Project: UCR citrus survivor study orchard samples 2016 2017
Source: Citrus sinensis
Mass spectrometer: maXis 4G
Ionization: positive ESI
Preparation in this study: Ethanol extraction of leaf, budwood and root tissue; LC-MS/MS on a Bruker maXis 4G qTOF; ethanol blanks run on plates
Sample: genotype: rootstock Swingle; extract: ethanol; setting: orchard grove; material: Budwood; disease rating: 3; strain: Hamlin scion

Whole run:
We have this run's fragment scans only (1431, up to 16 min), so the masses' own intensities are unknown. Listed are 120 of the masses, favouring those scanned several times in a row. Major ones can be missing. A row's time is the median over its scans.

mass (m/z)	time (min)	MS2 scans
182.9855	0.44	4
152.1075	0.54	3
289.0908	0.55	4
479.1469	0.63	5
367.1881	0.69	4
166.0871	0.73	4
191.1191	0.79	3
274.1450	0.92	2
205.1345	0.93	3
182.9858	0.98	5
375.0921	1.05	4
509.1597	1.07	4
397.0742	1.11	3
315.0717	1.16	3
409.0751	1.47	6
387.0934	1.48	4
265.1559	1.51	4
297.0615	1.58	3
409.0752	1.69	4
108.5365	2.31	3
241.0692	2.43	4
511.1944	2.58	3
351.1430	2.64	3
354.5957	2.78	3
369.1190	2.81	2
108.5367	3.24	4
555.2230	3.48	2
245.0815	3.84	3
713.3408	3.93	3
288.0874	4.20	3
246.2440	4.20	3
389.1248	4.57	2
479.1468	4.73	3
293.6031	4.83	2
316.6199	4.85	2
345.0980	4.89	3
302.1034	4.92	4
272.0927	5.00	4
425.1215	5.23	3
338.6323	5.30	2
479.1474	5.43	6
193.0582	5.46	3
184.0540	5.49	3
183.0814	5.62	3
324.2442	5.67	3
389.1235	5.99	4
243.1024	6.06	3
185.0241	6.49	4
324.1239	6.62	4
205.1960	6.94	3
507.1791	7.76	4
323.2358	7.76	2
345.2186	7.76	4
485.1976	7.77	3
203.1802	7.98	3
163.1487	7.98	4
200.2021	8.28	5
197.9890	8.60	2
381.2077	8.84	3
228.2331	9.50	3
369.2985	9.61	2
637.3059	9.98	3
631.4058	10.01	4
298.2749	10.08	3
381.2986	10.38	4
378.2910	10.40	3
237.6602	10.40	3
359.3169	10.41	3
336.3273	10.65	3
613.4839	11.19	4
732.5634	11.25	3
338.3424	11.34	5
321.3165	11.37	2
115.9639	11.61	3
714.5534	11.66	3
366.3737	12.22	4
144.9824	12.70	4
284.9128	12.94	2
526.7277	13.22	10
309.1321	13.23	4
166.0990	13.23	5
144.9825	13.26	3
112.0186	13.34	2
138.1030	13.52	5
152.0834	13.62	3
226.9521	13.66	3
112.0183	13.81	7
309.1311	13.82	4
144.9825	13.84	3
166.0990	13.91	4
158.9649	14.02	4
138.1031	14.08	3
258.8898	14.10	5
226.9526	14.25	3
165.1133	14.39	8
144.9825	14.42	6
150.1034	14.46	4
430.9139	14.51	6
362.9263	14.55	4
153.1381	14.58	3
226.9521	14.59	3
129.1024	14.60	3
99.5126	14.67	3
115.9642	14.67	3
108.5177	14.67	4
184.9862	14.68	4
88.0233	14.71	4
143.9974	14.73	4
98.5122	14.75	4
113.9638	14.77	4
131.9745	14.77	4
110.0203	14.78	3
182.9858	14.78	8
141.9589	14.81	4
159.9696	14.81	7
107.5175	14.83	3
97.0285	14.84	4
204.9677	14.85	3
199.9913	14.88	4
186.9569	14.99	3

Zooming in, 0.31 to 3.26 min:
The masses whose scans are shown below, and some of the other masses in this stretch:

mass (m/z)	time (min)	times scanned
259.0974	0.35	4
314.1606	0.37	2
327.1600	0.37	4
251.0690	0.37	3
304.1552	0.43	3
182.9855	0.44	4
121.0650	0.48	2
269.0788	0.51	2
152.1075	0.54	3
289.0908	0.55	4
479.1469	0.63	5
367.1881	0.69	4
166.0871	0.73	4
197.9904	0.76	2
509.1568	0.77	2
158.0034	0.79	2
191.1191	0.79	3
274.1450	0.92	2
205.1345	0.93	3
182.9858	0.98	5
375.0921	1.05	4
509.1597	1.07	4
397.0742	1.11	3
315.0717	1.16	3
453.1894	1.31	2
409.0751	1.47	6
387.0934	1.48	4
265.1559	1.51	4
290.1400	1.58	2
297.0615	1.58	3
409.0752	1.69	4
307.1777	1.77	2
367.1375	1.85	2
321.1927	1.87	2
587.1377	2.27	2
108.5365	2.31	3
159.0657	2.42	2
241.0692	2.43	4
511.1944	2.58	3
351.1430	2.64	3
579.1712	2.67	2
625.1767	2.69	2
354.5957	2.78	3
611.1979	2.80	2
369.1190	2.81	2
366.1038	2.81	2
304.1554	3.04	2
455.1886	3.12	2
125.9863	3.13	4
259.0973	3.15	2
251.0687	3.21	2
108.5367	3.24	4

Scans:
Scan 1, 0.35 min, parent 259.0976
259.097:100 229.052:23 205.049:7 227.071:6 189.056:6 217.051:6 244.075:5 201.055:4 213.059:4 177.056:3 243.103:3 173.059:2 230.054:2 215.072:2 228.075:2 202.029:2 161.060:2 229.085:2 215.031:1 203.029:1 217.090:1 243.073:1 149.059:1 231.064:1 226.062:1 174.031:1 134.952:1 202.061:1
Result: Likely formula C15H14O4 ([M+H]+, ion C15H15O4+).
Assigned peaks:
  149.059: C9H9O2+ loss of C6H6O2
  161.060: C10H9O2+ loss of C5H6O2
  173.059: C11H9O2+ loss of C4H6O2
  177.056: C10H9O3+ loss of C5H6O
  189.056: C11H9O3+ loss of C4H6O
  201.055: C12H9O3+ loss of C3H6O
  205.049: C11H9O4+ loss of C4H6
  217.051: C12H9O4+ loss of C3H6
  227.071: C14H11O3+ loss of CH4O
  229.085: C14H13O3+ loss of CH2O
  231.064: C13H11O4+ loss of C2H4
  259.097: precursor
Chance of each structure for C15H14O4 [M+H]+:
  Xanthoxyletin, COc1c2c(cc3oc(=O)ccc13)OC(C)(C)C=C2: 0.24
  5-Methoxyseselin, COc1cc2c(c3oc(=O)ccc13)C=CC(C)(C)O2: 0.07
  something else: 0.69

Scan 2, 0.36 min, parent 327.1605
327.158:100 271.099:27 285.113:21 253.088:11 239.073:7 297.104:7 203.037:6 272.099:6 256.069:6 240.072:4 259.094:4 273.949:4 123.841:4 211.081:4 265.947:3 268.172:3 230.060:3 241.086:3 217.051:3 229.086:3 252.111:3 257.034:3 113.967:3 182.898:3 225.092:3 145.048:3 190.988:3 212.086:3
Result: Ion formula probably C20H23O4+.

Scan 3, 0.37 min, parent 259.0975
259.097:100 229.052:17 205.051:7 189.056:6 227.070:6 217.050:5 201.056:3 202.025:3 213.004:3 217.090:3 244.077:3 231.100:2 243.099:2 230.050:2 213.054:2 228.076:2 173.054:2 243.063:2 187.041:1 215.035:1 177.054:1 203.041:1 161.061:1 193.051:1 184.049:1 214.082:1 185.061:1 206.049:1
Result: Likely formula C15H14O4 ([M+H]+, ion C15H15O4+).

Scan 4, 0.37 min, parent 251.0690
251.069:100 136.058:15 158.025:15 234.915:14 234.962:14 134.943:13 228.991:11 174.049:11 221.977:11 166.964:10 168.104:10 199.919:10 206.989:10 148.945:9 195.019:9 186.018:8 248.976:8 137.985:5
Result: Ion formula C14H12NaO3+; adduct and structure open. This ion alone may not settle the call. Some main peaks are unassigned, so the spectrum may be mixed.

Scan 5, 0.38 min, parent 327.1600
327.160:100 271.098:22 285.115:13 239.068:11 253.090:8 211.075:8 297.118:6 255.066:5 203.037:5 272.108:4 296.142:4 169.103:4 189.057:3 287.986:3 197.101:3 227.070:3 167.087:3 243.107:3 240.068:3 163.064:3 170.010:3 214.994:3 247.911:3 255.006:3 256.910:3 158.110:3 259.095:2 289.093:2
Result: Ion formula probably C20H23O4+.

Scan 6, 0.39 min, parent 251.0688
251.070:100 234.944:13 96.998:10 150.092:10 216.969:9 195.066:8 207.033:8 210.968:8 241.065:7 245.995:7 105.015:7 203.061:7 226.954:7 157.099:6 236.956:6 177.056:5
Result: Ion formula C14H12NaO3+; adduct and structure open. This ion alone may not settle the call.

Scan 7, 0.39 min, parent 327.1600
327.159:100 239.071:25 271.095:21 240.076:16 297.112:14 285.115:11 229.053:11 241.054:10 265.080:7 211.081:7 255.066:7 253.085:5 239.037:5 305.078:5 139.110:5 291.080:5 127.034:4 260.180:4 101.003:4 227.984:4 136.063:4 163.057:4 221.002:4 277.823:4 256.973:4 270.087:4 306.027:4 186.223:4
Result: Likely formula C20H22O4 ([M+H]+, ion C20H23O4+).

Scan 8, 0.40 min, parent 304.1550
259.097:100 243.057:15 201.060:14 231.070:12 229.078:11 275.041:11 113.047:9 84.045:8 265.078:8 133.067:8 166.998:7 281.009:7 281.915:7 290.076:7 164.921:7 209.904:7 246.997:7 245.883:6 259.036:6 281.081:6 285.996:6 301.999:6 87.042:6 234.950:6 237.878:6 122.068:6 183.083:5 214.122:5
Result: Ion formula probably C17H22NO4+. A better scan would help confirm this.
Assigned peaks:
  84.045: C4H6NO+
  214.122: C14H16NO+ loss of C3H6O3
  259.097: C15H15O4+ loss of C2H7N

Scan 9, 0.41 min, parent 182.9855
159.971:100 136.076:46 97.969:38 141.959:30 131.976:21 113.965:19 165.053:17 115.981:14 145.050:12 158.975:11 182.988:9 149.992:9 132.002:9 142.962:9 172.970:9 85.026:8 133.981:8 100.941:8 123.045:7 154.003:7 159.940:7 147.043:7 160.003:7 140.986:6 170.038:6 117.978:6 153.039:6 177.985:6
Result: Reads as inorganic or metal-containing ion.

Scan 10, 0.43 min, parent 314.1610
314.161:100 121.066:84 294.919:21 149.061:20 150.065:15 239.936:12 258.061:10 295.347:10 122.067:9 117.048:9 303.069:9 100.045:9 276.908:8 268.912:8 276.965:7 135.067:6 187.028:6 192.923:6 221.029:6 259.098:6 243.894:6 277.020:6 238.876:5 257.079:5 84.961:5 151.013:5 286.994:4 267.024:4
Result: Ion formula C15H24NO6+; adduct and structure open. A better scan would help confirm this.

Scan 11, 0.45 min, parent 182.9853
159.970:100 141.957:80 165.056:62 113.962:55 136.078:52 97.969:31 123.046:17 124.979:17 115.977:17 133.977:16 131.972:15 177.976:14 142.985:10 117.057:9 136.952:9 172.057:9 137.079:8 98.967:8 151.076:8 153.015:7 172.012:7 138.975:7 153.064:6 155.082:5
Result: Reads as inorganic or metal-containing ion.

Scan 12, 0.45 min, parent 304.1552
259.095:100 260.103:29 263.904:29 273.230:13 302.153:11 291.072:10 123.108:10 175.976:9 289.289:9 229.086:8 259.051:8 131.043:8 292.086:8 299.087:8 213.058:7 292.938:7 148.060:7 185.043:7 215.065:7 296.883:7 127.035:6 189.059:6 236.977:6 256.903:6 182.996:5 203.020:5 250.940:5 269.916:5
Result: Ion formula C17H22NO4+; adduct and structure open. A better scan would help confirm this.
Assigned peaks:
  148.060: C5H10NO4+ loss of C12H12
  229.086: C14H13O3+ loss of C3H9NO
  259.095: C15H15O4+ loss of C2H7N

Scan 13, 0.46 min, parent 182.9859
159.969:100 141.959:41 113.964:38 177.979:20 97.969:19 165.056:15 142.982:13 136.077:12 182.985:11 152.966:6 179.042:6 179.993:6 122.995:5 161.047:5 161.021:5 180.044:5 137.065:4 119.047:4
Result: Reads as inorganic or metal-containing ion.

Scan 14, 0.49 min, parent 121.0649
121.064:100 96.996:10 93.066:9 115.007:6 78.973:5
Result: Ion formula probably C8H9O+. May be an in-source fragment.

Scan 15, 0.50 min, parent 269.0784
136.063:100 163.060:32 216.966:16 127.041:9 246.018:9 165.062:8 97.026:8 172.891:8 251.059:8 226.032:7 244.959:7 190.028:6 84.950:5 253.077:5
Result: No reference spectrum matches. No confident formula.

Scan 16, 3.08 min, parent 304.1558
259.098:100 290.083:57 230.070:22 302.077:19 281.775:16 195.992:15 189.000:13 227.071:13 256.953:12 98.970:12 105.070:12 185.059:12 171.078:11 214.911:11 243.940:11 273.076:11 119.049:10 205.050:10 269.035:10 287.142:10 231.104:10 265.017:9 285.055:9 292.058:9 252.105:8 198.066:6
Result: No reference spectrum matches. No confident formula. Losses from the precursor: C2H7N to 259.098. Small ions: 105.070 C8H9+.

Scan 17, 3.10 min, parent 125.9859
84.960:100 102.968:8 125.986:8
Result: Ion formula probably C3H6Cl2N+. A better scan would help confirm this.
Assigned peaks:
  84.960: CH3Cl2+ loss of C2H3N
  125.986: precursor

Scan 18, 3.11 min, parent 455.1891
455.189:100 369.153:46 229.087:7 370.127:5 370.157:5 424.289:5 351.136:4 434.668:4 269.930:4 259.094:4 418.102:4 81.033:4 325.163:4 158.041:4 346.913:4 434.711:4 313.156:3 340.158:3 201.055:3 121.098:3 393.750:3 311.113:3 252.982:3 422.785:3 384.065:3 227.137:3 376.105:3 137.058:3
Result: Likely formula C20H32O10 ([M+Na]+, ion C20H32NaO10+). A better scan would help confirm this.
Assigned peaks:
  81.033: C5H5O+
  201.055: C12H9O3+
  229.087: C14H13O3+
  259.094: C13H16NaO4+ loss of C7H16O6
  311.113: C15H19O7+
  455.189: precursor

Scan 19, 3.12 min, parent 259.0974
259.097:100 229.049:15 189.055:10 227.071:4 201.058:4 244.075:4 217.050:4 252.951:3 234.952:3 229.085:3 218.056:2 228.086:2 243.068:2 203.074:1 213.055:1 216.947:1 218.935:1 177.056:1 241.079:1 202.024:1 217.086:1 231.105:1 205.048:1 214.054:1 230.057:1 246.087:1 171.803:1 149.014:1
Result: Likely formula C15H14O4 ([M+H]+, ion C15H15O4+).
Assigned peaks:
  177.056: C10H9O3+ loss of C5H6O
  189.055: C11H9O3+ loss of C4H6O
  205.048: C11H9O4+ loss of C4H6
  213.055: C13H9O3+ loss of C2H6O
  217.050: C12H9O4+ loss of C3H6
  217.086: C13H13O3+ loss of C2H2O
  227.071: C14H11O3+ loss of CH4O
  229.049: C13H9O4+ loss of C2H6
  229.085: C14H13O3+ loss of CH2O
  259.097: precursor
Chance of each structure for C15H14O4 [M+H]+:
  Xanthoxyletin, COc1c2c(cc3oc(=O)ccc13)OC(C)(C)C=C2: 0.24
  5-Methoxyseselin, COc1cc2c(c3oc(=O)ccc13)C=CC(C)(C)O2: 0.07
  something else: 0.69

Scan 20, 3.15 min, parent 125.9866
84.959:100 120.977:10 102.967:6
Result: Reads as calcium adduct ion (CaC3H4NO2+).

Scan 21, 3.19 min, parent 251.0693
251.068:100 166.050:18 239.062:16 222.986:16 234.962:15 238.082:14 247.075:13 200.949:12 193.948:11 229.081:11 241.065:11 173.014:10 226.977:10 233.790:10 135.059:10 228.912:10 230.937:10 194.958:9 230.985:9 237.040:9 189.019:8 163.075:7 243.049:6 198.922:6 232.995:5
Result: Ion formula probably C14H12NaO3+. This ion alone may not settle the call. Some main peaks are unassigned, so the spectrum may be mixed.

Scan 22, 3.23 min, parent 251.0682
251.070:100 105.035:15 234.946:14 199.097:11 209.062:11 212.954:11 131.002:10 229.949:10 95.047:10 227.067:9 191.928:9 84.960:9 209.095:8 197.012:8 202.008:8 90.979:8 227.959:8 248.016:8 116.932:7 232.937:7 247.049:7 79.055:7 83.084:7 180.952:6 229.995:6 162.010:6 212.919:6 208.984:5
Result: Ion formula probably C14H12NaO3+. This ion alone may not settle the call.

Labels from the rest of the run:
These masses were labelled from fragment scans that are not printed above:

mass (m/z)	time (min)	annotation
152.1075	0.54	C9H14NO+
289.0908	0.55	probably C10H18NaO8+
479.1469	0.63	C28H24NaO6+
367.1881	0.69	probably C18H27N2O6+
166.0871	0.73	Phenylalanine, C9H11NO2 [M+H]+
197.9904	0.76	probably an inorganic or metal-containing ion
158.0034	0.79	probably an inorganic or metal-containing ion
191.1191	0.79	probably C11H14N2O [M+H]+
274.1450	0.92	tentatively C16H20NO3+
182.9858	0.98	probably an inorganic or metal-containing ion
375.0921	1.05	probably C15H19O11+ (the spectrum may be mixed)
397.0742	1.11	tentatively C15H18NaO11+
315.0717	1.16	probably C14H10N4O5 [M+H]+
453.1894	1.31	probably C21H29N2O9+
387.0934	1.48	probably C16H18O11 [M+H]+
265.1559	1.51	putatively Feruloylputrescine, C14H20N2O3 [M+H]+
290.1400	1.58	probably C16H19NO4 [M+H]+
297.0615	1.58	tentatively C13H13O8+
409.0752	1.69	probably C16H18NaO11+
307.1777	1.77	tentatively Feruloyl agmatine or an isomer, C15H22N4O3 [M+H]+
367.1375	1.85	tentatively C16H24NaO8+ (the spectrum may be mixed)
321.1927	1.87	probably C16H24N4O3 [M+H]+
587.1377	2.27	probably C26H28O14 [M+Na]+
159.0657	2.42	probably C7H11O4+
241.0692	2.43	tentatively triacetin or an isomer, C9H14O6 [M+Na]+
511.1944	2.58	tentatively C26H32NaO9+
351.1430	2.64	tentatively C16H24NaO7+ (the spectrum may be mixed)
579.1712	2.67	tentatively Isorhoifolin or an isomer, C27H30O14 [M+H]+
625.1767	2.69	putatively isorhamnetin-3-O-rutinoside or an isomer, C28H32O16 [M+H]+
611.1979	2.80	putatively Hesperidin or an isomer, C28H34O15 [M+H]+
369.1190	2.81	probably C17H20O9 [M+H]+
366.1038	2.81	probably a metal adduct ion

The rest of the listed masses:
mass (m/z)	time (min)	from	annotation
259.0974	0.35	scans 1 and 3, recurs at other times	probably C15H14O4 [M+H]+ (perhaps background, or a peak's tail)
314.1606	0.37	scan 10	probably C15H24NO6+
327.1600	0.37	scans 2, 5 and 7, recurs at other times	probably C20H22O4 [M+H]+ (perhaps background, or a peak's tail)
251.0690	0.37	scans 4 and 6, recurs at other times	probably C14H12NaO3+ (the spectrum may be mixed) (perhaps background, or a peak's tail)
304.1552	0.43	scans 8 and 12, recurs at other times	tentatively C17H22NO4+ (perhaps background, or a peak's tail)
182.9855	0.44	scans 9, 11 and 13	probably an inorganic or metal-containing ion
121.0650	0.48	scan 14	tentatively C8H9O+
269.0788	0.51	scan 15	unknown
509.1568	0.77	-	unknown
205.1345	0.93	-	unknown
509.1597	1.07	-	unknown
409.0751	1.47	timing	probably [M+Na]+ of the molecule that gives 387.0934 (C16H18O11)
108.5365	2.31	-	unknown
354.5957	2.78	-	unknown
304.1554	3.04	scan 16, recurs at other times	unknown (perhaps background, or a peak's tail)
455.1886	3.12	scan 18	probably C20H32O10 [M+Na]+
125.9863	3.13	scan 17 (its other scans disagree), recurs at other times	tentatively C3H6Cl2N+ (perhaps background, or a peak's tail)
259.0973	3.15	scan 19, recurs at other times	probably C15H14O4 [M+H]+ (perhaps background, or a peak's tail)
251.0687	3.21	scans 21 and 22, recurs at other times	tentatively C14H12NaO3+ (the spectrum may be mixed) (perhaps background, or a peak's tail)
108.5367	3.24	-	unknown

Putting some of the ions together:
- At 1.48 min, 2 masses probably come from one molecule, C16H18O11: 387.0934 [M+H]+ and 409.0751 [M+Na]+.